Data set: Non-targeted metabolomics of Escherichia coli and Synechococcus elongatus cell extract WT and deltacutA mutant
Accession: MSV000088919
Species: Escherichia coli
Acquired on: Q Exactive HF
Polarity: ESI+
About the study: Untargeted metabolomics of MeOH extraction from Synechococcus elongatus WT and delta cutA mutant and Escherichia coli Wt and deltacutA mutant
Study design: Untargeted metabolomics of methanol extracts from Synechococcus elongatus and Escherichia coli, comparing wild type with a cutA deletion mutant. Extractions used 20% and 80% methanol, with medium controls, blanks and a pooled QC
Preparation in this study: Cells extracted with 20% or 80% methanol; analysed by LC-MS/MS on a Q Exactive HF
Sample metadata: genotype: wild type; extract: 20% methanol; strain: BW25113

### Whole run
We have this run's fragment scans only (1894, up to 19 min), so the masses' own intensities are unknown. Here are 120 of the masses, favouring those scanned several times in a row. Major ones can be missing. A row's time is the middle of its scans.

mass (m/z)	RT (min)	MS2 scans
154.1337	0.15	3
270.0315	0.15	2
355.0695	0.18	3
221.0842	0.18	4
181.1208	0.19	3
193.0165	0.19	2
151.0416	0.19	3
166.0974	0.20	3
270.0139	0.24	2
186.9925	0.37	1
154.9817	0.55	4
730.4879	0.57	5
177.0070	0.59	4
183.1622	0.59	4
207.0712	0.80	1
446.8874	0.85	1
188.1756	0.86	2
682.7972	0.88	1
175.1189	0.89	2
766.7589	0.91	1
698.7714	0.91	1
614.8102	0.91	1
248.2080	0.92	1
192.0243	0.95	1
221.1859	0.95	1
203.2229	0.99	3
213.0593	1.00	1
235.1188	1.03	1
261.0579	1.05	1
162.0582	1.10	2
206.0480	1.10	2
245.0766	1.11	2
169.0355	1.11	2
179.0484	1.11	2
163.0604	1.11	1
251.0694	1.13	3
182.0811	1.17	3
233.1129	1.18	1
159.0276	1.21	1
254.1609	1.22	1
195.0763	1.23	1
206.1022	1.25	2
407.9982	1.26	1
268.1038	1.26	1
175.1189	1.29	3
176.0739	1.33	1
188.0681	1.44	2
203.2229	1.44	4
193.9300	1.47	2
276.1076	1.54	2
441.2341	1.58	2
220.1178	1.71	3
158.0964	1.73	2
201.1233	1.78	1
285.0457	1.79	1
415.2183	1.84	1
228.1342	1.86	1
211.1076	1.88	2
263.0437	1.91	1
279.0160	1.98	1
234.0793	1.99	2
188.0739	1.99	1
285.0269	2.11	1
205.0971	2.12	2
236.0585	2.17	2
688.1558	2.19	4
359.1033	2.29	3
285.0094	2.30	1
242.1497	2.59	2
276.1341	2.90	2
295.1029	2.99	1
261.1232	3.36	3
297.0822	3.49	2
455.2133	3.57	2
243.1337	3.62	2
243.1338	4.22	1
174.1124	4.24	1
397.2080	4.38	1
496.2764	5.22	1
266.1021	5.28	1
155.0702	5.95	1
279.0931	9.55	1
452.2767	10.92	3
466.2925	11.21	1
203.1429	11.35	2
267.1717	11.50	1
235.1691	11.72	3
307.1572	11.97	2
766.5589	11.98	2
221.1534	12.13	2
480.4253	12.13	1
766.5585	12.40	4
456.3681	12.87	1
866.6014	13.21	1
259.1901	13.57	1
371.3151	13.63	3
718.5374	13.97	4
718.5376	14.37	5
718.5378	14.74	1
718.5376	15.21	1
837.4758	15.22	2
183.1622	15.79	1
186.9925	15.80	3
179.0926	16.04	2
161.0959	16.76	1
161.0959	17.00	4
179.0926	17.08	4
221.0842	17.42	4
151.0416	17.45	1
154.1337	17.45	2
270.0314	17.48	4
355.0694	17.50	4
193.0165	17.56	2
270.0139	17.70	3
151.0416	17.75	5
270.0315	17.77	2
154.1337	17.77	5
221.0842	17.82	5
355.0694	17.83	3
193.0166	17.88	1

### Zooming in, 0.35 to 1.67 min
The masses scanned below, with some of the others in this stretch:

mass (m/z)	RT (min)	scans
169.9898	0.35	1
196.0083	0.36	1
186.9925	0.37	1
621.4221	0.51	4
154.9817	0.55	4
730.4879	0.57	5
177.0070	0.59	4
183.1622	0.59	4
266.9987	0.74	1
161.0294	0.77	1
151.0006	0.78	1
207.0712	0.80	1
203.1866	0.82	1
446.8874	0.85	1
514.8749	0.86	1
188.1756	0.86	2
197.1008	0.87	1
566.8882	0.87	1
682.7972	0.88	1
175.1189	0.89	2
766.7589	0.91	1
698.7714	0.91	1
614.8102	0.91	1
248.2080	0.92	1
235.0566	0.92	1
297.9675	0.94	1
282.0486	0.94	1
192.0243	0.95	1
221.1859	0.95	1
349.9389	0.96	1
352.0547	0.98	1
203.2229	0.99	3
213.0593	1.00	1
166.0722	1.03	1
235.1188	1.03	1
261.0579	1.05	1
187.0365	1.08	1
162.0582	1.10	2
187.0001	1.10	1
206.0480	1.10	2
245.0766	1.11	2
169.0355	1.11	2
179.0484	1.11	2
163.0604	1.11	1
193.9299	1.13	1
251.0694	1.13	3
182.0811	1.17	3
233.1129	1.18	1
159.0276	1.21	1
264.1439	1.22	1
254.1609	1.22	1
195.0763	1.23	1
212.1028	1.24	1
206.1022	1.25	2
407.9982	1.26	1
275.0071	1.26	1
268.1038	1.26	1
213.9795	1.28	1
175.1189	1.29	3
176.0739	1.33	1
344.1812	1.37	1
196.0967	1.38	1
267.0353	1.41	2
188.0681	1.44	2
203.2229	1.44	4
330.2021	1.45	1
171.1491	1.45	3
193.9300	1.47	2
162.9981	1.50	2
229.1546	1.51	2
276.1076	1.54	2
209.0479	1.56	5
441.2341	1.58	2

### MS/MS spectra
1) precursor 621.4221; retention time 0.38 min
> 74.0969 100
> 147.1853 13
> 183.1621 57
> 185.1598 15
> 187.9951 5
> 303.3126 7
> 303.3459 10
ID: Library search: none. Candidate ion formulas, none certain: C33H57N4O7+ 0.09. Small ions: 74.0969 C4H12N+.

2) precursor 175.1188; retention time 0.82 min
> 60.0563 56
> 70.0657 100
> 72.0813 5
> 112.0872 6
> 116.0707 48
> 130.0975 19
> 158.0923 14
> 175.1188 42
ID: Putatively Arginine (C6H14N4O2, [M+H]+): N=C(N)NCCCC(N)C(=O)O. Class: Organic acids and derivatives > Carboxylic acids and derivatives.
Annotated peaks: 70.0657 C4H8N+ | 72.0813 C4H10N+ | 112.0872 C5H10N3+ (CH5NO2 lost) | 116.0707 C5H10NO2+ (CH5N3 lost) | 130.0975 C5H12N3O+ (CH3NO lost) | 158.0923 C6H12N3O2+ (NH3 lost) | 175.1188 precursor

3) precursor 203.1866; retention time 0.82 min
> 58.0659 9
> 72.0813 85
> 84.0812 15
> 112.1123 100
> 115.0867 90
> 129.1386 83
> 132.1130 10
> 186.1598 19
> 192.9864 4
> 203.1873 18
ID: Likely formula C9H22N4O ([M+H]+, ion C9H23N4O+). Estimated probability 0.98. Class: Carboxylic acids and derivatives.
Annotated peaks: 58.0659 C3H8N+ | 72.0813 C4H10N+ | 84.0812 C5H10N+ | 112.1123 C7H14N+ (C2H9N3O lost) | 115.0867 C5H11N2O+ (C4H12N2 lost) | 129.1386 C7H17N2+ (C2H6N2O lost) | 132.1130 C5H14N3O+ (C4H9N lost) | 186.1598 C9H20N3O+ (NH3 lost) | 203.1873 precursor
Structure candidates for C9H22N4O [M+H]+, most likely first: NCCCCNCCCNC(=O)CN (in silico): 22% | not listed: 78%

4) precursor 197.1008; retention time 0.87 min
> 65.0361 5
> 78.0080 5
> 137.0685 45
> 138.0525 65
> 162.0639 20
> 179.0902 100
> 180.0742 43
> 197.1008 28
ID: Comes out with scan 2, and together they fit one molecule, C6H14N4O2, as [M+H]+ there and [M+Na]+ here. Level 2: Arginine | C6H14N4O2 | [M+Na]+ | N=C(N)NCCCC(N)C(=O)O Regioisomers cannot be ruled out by MS2. Belongs to Organic acids and derivatives > Carboxylic acids and derivatives.
Annotated peaks: 137.0685 C5H10N2NaO+ (CH4N2O lost) | 138.0525 C5H9NNaO2+ (CH5N3 lost) | 179.0902 C6H12N4NaO+ (H2O lost) | 180.0742 C6H11N3NaO2+ (NH3 lost) | 197.1008 precursor

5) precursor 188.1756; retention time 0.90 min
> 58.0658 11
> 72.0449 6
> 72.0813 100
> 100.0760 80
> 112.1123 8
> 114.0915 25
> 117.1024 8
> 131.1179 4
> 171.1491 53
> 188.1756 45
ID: N1-Acetylspermidine, C9H21N3O, [M+H]+, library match (level 2). SMILES CC(=O)NCCCNCCCCN. Compound class: Organic acids and derivatives > Carboximidic acids and derivatives.
Annotated peaks: 58.0658 C3H8N+ | 72.0449 C3H6NO+ | 72.0813 C4H10N+ | 100.0760 C5H10NO+ (C4H12N2 lost) | 112.1123 C7H14N+ (C2H8N2O lost) | 114.0915 C6H12NO+ (C3H10N2 lost) | 117.1024 C5H13N2O+ (C4H9N lost) | 131.1179 C6H15N2O+ (C3H7N lost) | 171.1491 C9H19N2O+ (NH3 lost) | 188.1756 precursor

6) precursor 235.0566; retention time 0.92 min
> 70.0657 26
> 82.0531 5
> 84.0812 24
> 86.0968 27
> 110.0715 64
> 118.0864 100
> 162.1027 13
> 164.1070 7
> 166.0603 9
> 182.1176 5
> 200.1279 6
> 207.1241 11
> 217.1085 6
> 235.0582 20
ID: The ion is C6H13KN4NaO2+. This ion alone may not settle the call. Estimated probability 0.95.
Annotated peaks: 70.0657 C4H8N+ | 84.0812 C5H10N+ | 86.0968 C5H12N+ | 110.0715 C5H8N3+ | 118.0864 C5H12NO2+ | 235.0582 precursor

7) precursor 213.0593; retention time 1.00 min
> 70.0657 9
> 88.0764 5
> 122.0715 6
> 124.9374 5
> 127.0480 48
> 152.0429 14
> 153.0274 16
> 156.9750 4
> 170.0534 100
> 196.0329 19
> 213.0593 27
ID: Likely formula C5H10N4O4 ([M+Na]+, ion C5H10N4NaO4+). Estimated probability 0.98. Class: Carboxylic acids and derivatives.
Annotated peaks: 70.0657 C4H8N+ | 88.0764 C4H10NO+ | 127.0480 C3H8N2NaO2+ (C2H2N2O2 lost) | 152.0429 C4H7N3NaO2+ (CH3NO2 lost) | 153.0274 C4H6N2NaO3+ (CH4N2O lost) | 170.0534 C4H9N3NaO3+ (HNCO lost) | 196.0329 C5H7N3NaO4+ (NH3 lost) | 213.0593 precursor
Structure candidates for C5H10N4O4 [M+Na]+, most likely first: 2,3-bis(carbamoylamino)propanoic acid, NC(=O)NCC(NC(N)=O)C(=O)O (in silico): 15% | NC(=O)N(CC(N)C(=O)O)C(N)=O (in silico): 7% | not listed: 78%

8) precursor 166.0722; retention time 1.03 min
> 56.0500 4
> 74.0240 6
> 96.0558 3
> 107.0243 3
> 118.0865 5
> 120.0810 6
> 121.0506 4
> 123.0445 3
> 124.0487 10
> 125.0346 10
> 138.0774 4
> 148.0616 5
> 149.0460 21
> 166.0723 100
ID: Likely formula C6H7N5O ([M+H]+, ion C6H8N5O+). Estimated probability 0.97.
Annotated peaks: 56.0500 C3H6N+ | 96.0558 C4H6N3+ (C2H2N2O lost) | 107.0243 C5H3N2O+ (CH5N3 lost) | 121.0506 C5H5N4+ (CH3NO lost) | 138.0774 C5H8N5+ (CO lost) | 148.0616 C6H6N5+ (H2O lost) | 149.0460 C6H5N4O+ (NH3 lost) | 166.0723 precursor

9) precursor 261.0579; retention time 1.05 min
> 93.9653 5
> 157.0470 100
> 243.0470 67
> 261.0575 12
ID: The ion is C8H14NaO8+. Estimated probability 0.93.
Annotated peaks: 157.0470 C5H10NaO4+ | 243.0470 C8H12NaO7+ (H2O lost) | 261.0575 precursor
Structure candidates for C8H14O8 [M+Na]+, most likely first: O=C1OC(C(O)C(O)C(O)CO)C(O)C1O: 33% | 3,4,5-trihydroxy-6-(1,2,3-trihydroxypropyl)oxan-2-one, O=C1OC(C(O)C(O)CO)C(O)C(O)C1O: 4% | not listed: 63%

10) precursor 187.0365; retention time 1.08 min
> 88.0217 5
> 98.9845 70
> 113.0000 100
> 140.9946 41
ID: The ion is C4H12O6P+. Estimated probability 0.98.
Annotated peaks: 98.9845 H4O4P+ (C4H8O2 lost) | 113.0000 CH6O4P+ (C3H6O2 lost) | 140.9946 C2H6O5P+ (C2H6O lost)
Structure candidates for C4H11O6P [M+H]+, most likely first: 2,3-dihydroxypropyl methyl hydrogen phosphate, COP(=O)(O)OCC(O)CO: 24% | 1,3-dihydroxypropan-2-yl methyl hydrogen phosphate, COP(=O)(O)OC(CO)CO: 23% | not listed: 53%

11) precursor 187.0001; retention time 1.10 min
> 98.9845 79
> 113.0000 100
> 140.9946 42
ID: Likely formula C3H7O7P ([M+H]+, ion C3H8O7P+). Estimated probability 1.00.
Annotated peaks: 98.9845 H4O4P+ (C3H4O3 lost) | 113.0000 CH6O4P+ (C2H2O3 lost) | 140.9946 C2H6O5P+ (CH2O2 lost)
Structure candidates for C3H7O7P [M+H]+, most likely first: 3-phosphoglyceric acid, O=C(O)C(O)COP(=O)(O)O: 24% | 2-phosphoglyceric acid, O=C(O)C(CO)OP(=O)(O)O: 11% | not listed: 65%

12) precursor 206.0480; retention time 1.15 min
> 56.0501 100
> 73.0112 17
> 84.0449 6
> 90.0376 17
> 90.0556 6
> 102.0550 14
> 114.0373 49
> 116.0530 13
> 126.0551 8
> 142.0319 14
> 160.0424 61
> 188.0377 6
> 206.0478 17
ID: Likely formula C7H11NO4S ([M+H]+, ion C7H12NO4S+). Estimated probability 0.98. Class: Carboxylic acids and derivatives.
Annotated peaks: 56.0501 C3H6N+ | 73.0112 C3H5S+ | 84.0449 C4H6NO+ | 90.0376 C3H8NS+ | 90.0556 C3H8NO2+ | 102.0550 C4H8NO2+ | 114.0373 C5H8NS+ (C2H4O4 lost) | 116.0530 C5H10NS+ (C2H2O4 lost) | 126.0551 C6H8NO2+ (CH4O2S lost) | 142.0319 C6H8NOS+ (CH2O2 + H2O lost) | 160.0424 C6H10NO2S+ (CH2O2 lost) | 188.0377 C7H10NO3S+ (H2O lost) | 206.0478 precursor
Structure candidates for C7H11NO4S [M+H]+, most likely first: CC1(C(=O)O)NC(C(=O)O)CCS1 (in silico): 16% | 1,4-thiazepane-3,5-dicarboxylic acid, O=C(O)C1CCSCC(C(=O)O)N1: 16% | 2-ethyl-1,3-thiazolidine-2,4-dicarboxylic acid, CCC1(C(=O)O)NC(C(=O)O)CS1: 4% | not listed: 64%

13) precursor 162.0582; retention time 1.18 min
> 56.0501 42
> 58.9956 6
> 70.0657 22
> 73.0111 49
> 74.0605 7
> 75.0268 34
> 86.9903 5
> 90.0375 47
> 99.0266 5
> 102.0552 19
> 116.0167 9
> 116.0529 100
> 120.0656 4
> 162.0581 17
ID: The ion is C6H12NO2S+. Estimated probability 0.99.
Annotated peaks: 56.0501 C3H6N+ | 58.9956 C2H3S+ | 70.0657 C4H8N+ (C2H4O2S lost) | 73.0111 C3H5S+ (C3H7NO2 lost) | 74.0605 C3H8NO+ (C3H4OS lost) | 75.0268 C3H7S+ (C3H5NO2 lost) | 86.9903 C3H3OS+ (C3H9NO lost) | 90.0375 C3H8NS+ (C3H4O2 lost) | 99.0266 C5H7S+ (CH5NO2 lost) | 102.0552 C4H8NO2+ (C2H4S lost) | 116.0167 C4H6NOS+ (C2H6O lost) | 116.0529 C5H10NS+ (CH2O2 lost) | 162.0581 precursor
Structure candidates for C6H11NO2S [M+H]+, most likely first: 2-methyl-1,3-thiazinane-4-carboxylic acid, CC1NC(C(=O)O)CCS1: 7% | 2-(ethenylamino)-4-sulfanylbutanoic acid, C=CNC(CCS)C(=O)O: 6% | O=C1SCCC1NCCO (in silico): 5% | not listed: 82%

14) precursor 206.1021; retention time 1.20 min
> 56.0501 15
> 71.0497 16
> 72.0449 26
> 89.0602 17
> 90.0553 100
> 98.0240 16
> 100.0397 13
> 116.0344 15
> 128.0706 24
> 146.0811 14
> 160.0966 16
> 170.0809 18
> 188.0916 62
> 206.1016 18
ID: Likely formula C8H15NO5 ([M+H]+, ion C8H16NO5+). Estimated probability 0.98. Class: Carboxylic acids and derivatives.
Annotated peaks: 56.0501 C3H6N+ | 71.0497 C4H7O+ | 72.0449 C3H6NO+ | 89.0602 C4H9O2+ | 90.0553 C3H8NO2+ | 98.0240 C4H4NO2+ | 100.0397 C4H6NO2+ | 116.0344 C4H6NO3+ (C4H10O2 lost) | 128.0706 C6H10NO2+ (C2H6O3 lost) | 146.0811 C6H12NO3+ (C2H4O2 lost) | 160.0966 C7H14NO3+ (CH2O2 lost) | 170.0809 C8H12NO3+ (2 H2O lost) | 188.0916 C8H14NO4+ (H2O lost) | 206.1016 precursor
Structure candidates for C8H15NO5 [M+H]+, most likely first: 3-[(2,3-dihydroxy-3-methylbutanoyl)amino]propanoic acid, CC(C)(O)C(O)C(=O)NCCC(=O)O: 12% | 3-[(2,4-dihydroxy-3-methylbutanoyl)amino]propanoic acid, CC(CO)C(O)C(=O)NCCC(=O)O: 5% | not listed: 83%

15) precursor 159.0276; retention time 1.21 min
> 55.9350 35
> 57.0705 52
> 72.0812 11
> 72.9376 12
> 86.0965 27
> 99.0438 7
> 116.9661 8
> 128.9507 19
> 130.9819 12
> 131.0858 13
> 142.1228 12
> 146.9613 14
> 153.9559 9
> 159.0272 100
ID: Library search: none. No confident formula. Small ions: 99.0438 C5H7O2+.

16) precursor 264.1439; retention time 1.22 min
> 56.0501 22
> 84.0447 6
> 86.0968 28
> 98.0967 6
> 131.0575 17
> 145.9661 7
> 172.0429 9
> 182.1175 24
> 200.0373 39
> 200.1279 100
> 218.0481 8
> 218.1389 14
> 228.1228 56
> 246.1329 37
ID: Likely formula C11H21NO6 ([M+H]+, ion C11H22NO6+). Estimated probability 0.97. Class: Carboxylic acids and derivatives.
Annotated peaks: 56.0501 C3H6N+ | 84.0447 C4H6NO+ | 86.0968 C5H12N+ | 98.0967 C6H12N+ | 182.1175 C10H16NO2+ | 200.1279 C10H18NO3+ (CH2O2 + H2O lost) | 218.1389 C10H20NO4+ (CH2O2 lost) | 228.1228 C11H18NO4+ (2 H2O lost) | 246.1329 C11H20NO5+ (H2O lost)
Structure candidates for C11H21NO6 [M+H]+, most likely first: CC(C)CC(NCC(=O)C(O)C(O)CO)C(=O)O: 45% | CC(C)CC(NC(C=O)C(O)C(O)CO)C(=O)O (in silico): 3% | not listed: 52%

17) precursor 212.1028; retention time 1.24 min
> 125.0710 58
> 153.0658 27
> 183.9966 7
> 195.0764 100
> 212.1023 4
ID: Likely formula C9H13N3O3 ([M+H]+, ion C9H14N3O3+). Estimated probability 0.93. Class: Carboxylic acids and derivatives.
Annotated peaks: 125.0710 C6H9N2O+ (C3H5NO2 lost) | 153.0658 C7H9N2O2+ (C2H5NO lost) | 195.0764 C9H11N2O3+ (NH3 lost) | 212.1023 precursor
Structure candidates for C9H13N3O3 [M+H]+, most likely first: NC(=O)CC1NC(=O)C2CCCN2C1=O (in silico): 21% | not listed: 79%

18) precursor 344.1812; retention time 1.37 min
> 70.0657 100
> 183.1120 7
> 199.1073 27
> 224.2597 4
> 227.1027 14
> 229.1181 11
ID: Likely Pro-Glu-Val, CC(C)C(NC(=O)C(CCC(=O)O)NC(=O)C1CCCN1)C(=O)O or a close isomer (C15H25N3O6, [M+H]+). Estimated probability 0.76. Class: Carboxylic acids and derivatives.
Annotated peaks: 70.0657 C4H8N+ | 199.1073 C9H15N2O3+ | 227.1027 C10H15N2O4+ | 229.1181 C10H17N2O4+

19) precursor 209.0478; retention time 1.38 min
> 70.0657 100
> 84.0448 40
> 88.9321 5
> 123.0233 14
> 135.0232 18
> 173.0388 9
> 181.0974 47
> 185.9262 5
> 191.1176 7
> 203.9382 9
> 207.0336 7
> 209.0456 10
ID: Reads as calcium adduct ion (CaC9H13O3+). This scan alone may not settle the call. Estimated probability 0.70.

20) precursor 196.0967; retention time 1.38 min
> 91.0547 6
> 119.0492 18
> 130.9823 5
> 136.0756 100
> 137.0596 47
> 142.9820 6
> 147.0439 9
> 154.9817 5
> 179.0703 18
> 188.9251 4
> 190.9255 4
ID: [M+H]+, C10H13NO3, COC(=O)C(N)Cc1ccc(O)cc1, Tyrosine methyl ester [level 2]. Class: Organic acids and derivatives > Carboxylic acids and derivatives.
Annotated peaks: 91.0547 C7H7+ benzyl/tropylium | 119.0492 C8H7O+ (C2H7NO2 lost) | 136.0756 C8H10NO+ tyrosine immonium | 137.0596 C8H9O2+ (C2H5NO lost) | 147.0439 C9H7O2+ | 179.0703 C10H11O3+ (NH3 lost)

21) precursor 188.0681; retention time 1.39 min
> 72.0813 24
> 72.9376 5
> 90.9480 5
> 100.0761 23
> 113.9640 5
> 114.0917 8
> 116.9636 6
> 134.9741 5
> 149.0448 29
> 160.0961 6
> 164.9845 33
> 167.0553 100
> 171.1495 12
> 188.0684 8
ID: Likely siloxane background ion. Estimated probability 0.95.

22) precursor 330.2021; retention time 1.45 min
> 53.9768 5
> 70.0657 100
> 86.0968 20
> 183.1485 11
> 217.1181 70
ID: Tentatively Ile-Pro-Thr, CCC(C)C(N)C(=O)N1CCCC1C(=O)NC(C(=O)O)C(C)O or a related isomer (C15H27N3O5, [M+H]+). Estimated probability 0.60. Class: Carboxylic acids and derivatives.
Annotated peaks: 70.0657 C4H8N+ | 86.0968 C5H12N+ | 183.1485 C10H19N2O+ | 217.1181 C9H17N2O4+

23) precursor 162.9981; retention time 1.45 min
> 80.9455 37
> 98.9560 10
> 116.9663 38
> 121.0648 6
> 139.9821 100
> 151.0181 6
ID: Likely inorganic or metal-containing ion. Estimated probability 0.80.

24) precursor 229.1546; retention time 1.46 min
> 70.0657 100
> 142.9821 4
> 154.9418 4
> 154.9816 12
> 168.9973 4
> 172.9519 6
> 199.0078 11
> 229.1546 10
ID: Best ion formula, uncertain: C11H21N2O3+. Estimated probability 0.56. Class: Carboxylic acids and derivatives.
Annotated peaks: 70.0657 C4H8N+ | 229.1546 precursor
Structure candidates for C11H20N2O3 [M+H]+, most likely first: Pro-ile, CCC(C)C(NC(=O)C1CCCN1)C(=O)O: 13% | not listed: 87%

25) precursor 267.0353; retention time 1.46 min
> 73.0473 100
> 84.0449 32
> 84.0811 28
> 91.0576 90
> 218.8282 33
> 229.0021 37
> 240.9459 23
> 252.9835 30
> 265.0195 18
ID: Likely siloxane background ion. This scan alone may not settle the call. Estimated probability 0.93.

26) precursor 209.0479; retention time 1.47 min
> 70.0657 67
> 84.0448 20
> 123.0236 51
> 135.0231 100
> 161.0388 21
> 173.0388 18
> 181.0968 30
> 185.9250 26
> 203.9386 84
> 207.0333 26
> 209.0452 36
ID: Reads as calcium adduct ion (CaC9H13O3+). This scan alone may not settle the call. Estimated probability 0.70.

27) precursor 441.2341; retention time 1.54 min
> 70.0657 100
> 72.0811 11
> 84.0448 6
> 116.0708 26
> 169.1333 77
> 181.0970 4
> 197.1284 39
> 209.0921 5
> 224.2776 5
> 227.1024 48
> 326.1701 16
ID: Likely formula C20H32N4O7 ([M+H]+, ion C20H33N4O7+). Estimated probability 0.99. Class: Polypeptides.
Annotated peaks: 70.0657 C4H8N+ | 72.0811 C4H10N+ | 84.0448 C4H6NO+ | 116.0708 C5H10NO2+ | 169.1333 C9H17N2O+ | 181.0970 C9H13N2O2+ | 197.1284 C10H17N2O2+ | 209.0921 C10H13N2O3+ | 227.1024 C10H15N2O4+
Structure candidates for C20H32N4O7 [M+H]+, most likely first: CC(C)C(NC(=O)C1CCCN1)C(=O)NC(CCC(=O)O)C(=O)N1CCCC1C(=O)O (in silico): 22% | not listed: 78%

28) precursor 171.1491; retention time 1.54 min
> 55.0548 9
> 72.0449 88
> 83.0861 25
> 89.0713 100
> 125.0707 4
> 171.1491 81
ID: Likely formula C9H18N2O ([M+H]+, ion C9H19N2O+). Estimated probability 0.90.
Annotated peaks: 55.0548 C4H7+ | 72.0449 C3H6NO+ (C6H13N lost) | 83.0861 C6H11+ (C3H8N2O lost) | 89.0713 C3H9N2O+ (C6H10 lost) | 171.1491 precursor
Structure candidates for C9H18N2O [M+H]+, most likely first: 3-Cyclohexyl-1,1-dimethylurea, CN(C)C(=O)NC1CCCCC1: 28% | not listed: 72%

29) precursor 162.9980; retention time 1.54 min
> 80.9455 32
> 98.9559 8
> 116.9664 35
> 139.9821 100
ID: Likely inorganic or metal-containing ion. Estimated probability 0.80.

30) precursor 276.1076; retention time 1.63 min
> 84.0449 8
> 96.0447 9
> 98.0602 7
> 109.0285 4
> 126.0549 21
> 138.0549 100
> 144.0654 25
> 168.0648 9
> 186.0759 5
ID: Likely N-Acetylmuramic Acid, CC(=O)NC1C(O)OC(CO)C(O)C1OC(C)C(=O)O (C11H19NO8, [M+H-H2O]+). Estimated probability 0.77. Class: Organooxygen compounds.
Annotated peaks: 84.0449 C4H6NO+ | 96.0447 C5H6NO+ | 98.0602 C5H8NO+ | 109.0285 C6H5O2+ | 126.0549 C6H8NO2+ | 138.0549 C7H8NO2+ | 144.0654 C6H10NO3+ | 168.0648 C8H10NO3+ | 186.0759 C8H12NO4+ (C3H6O3 lost)
Structure candidates, most likely first: N-Acetylmuramic Acid, CC(=O)NC1C(O)OC(CO)C(O)C1OC(C)C(=O)O as [M+H-H2O]+: 77% | CC(O)=NC1C2OCC(O2)C(O)C1OC(C)C(=O)O as [M+H]+: 13% | not listed: 10%

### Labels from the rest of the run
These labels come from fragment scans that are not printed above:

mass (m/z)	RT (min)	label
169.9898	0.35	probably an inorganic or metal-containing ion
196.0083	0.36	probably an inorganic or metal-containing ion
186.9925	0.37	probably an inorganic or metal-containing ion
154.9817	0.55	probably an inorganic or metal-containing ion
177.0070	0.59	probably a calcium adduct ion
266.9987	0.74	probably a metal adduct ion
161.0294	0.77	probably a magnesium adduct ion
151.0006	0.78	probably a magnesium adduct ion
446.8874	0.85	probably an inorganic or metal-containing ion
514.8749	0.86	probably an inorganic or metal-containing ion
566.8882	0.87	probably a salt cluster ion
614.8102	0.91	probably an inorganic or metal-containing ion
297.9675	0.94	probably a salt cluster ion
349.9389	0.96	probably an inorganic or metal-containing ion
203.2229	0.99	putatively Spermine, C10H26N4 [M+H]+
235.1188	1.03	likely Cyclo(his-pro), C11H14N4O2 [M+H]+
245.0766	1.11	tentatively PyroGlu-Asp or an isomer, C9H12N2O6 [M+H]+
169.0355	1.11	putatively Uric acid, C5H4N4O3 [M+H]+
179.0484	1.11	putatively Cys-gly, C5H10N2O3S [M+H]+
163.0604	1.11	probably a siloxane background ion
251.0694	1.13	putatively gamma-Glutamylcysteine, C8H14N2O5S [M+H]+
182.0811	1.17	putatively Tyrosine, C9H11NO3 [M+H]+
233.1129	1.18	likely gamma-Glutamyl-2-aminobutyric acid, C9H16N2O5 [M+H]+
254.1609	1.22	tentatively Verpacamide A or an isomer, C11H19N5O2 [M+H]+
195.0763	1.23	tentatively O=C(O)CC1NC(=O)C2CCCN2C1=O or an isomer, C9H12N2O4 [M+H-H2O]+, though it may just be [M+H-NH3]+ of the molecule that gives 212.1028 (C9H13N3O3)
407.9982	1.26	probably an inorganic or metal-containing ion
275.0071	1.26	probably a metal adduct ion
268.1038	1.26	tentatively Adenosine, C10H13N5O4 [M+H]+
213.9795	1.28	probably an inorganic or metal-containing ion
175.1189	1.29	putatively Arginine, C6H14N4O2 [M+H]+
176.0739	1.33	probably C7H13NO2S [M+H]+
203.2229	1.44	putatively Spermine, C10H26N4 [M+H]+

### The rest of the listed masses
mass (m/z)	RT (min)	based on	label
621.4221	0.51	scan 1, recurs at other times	unassigned (perhaps background, or a peak's tail)
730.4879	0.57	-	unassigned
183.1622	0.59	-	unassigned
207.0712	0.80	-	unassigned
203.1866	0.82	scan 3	probably C9H22N4O [M+H]+
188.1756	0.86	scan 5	putatively N1-Acetylspermidine, C9H21N3O [M+H]+
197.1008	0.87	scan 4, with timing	probably [M+Na]+ of the molecule that gives 175.1189 (putatively Arginine)
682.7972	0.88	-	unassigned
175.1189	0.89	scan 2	putatively Arginine, C6H14N4O2 [M+H]+
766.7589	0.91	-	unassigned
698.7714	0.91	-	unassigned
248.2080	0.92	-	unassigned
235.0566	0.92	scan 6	probably C6H13KN4NaO2+
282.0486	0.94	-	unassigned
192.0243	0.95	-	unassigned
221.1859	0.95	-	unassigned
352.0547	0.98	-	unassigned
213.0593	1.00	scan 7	probably C5H10N4O4 [M+Na]+
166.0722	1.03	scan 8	probably C6H7N5O [M+H]+
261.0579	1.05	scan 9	C8H14NaO8+
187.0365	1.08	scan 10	C4H12O6P+
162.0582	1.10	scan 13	C6H12NO2S+
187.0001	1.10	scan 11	probably C3H7O7P [M+H]+
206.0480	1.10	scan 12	probably C7H11NO4S [M+H]+
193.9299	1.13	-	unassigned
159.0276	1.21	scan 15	unassigned
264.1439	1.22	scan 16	probably C11H21NO6 [M+H]+
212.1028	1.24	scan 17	probably C9H13N3O3 [M+H]+
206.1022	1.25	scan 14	probably C8H15NO5 [M+H]+
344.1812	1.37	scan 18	likely Pro-Glu-Val or an isomer, C15H25N3O6 [M+H]+
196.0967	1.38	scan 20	putatively Tyrosine methyl ester, C10H13NO3 [M+H]+
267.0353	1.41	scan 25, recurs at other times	probably a siloxane background ion (perhaps background, or a peak's tail)
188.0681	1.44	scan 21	probably a siloxane background ion
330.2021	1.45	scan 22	tentatively Ile-Pro-Thr or an isomer, C15H27N3O5 [M+H]+
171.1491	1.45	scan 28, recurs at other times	probably C9H18N2O [M+H]+ (perhaps background, or a peak's tail)
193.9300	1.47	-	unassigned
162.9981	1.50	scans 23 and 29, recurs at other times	probably an inorganic or metal-containing ion (perhaps background, or a peak's tail)
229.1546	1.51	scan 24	tentatively C11H21N2O3+
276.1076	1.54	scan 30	likely N-Acetylmuramic Acid, C11H19NO8 [M+H-H2O]+
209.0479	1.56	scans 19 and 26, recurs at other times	probably a calcium adduct ion (perhaps background, or a peak's tail)
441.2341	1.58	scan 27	probably C20H32N4O7 [M+H]+

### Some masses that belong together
- At 0.89 min, 2 masses probably come from one molecule, putatively Arginine (C6H14N4O2): 175.1189 [M+H]+ and 197.1008 [M+Na]+.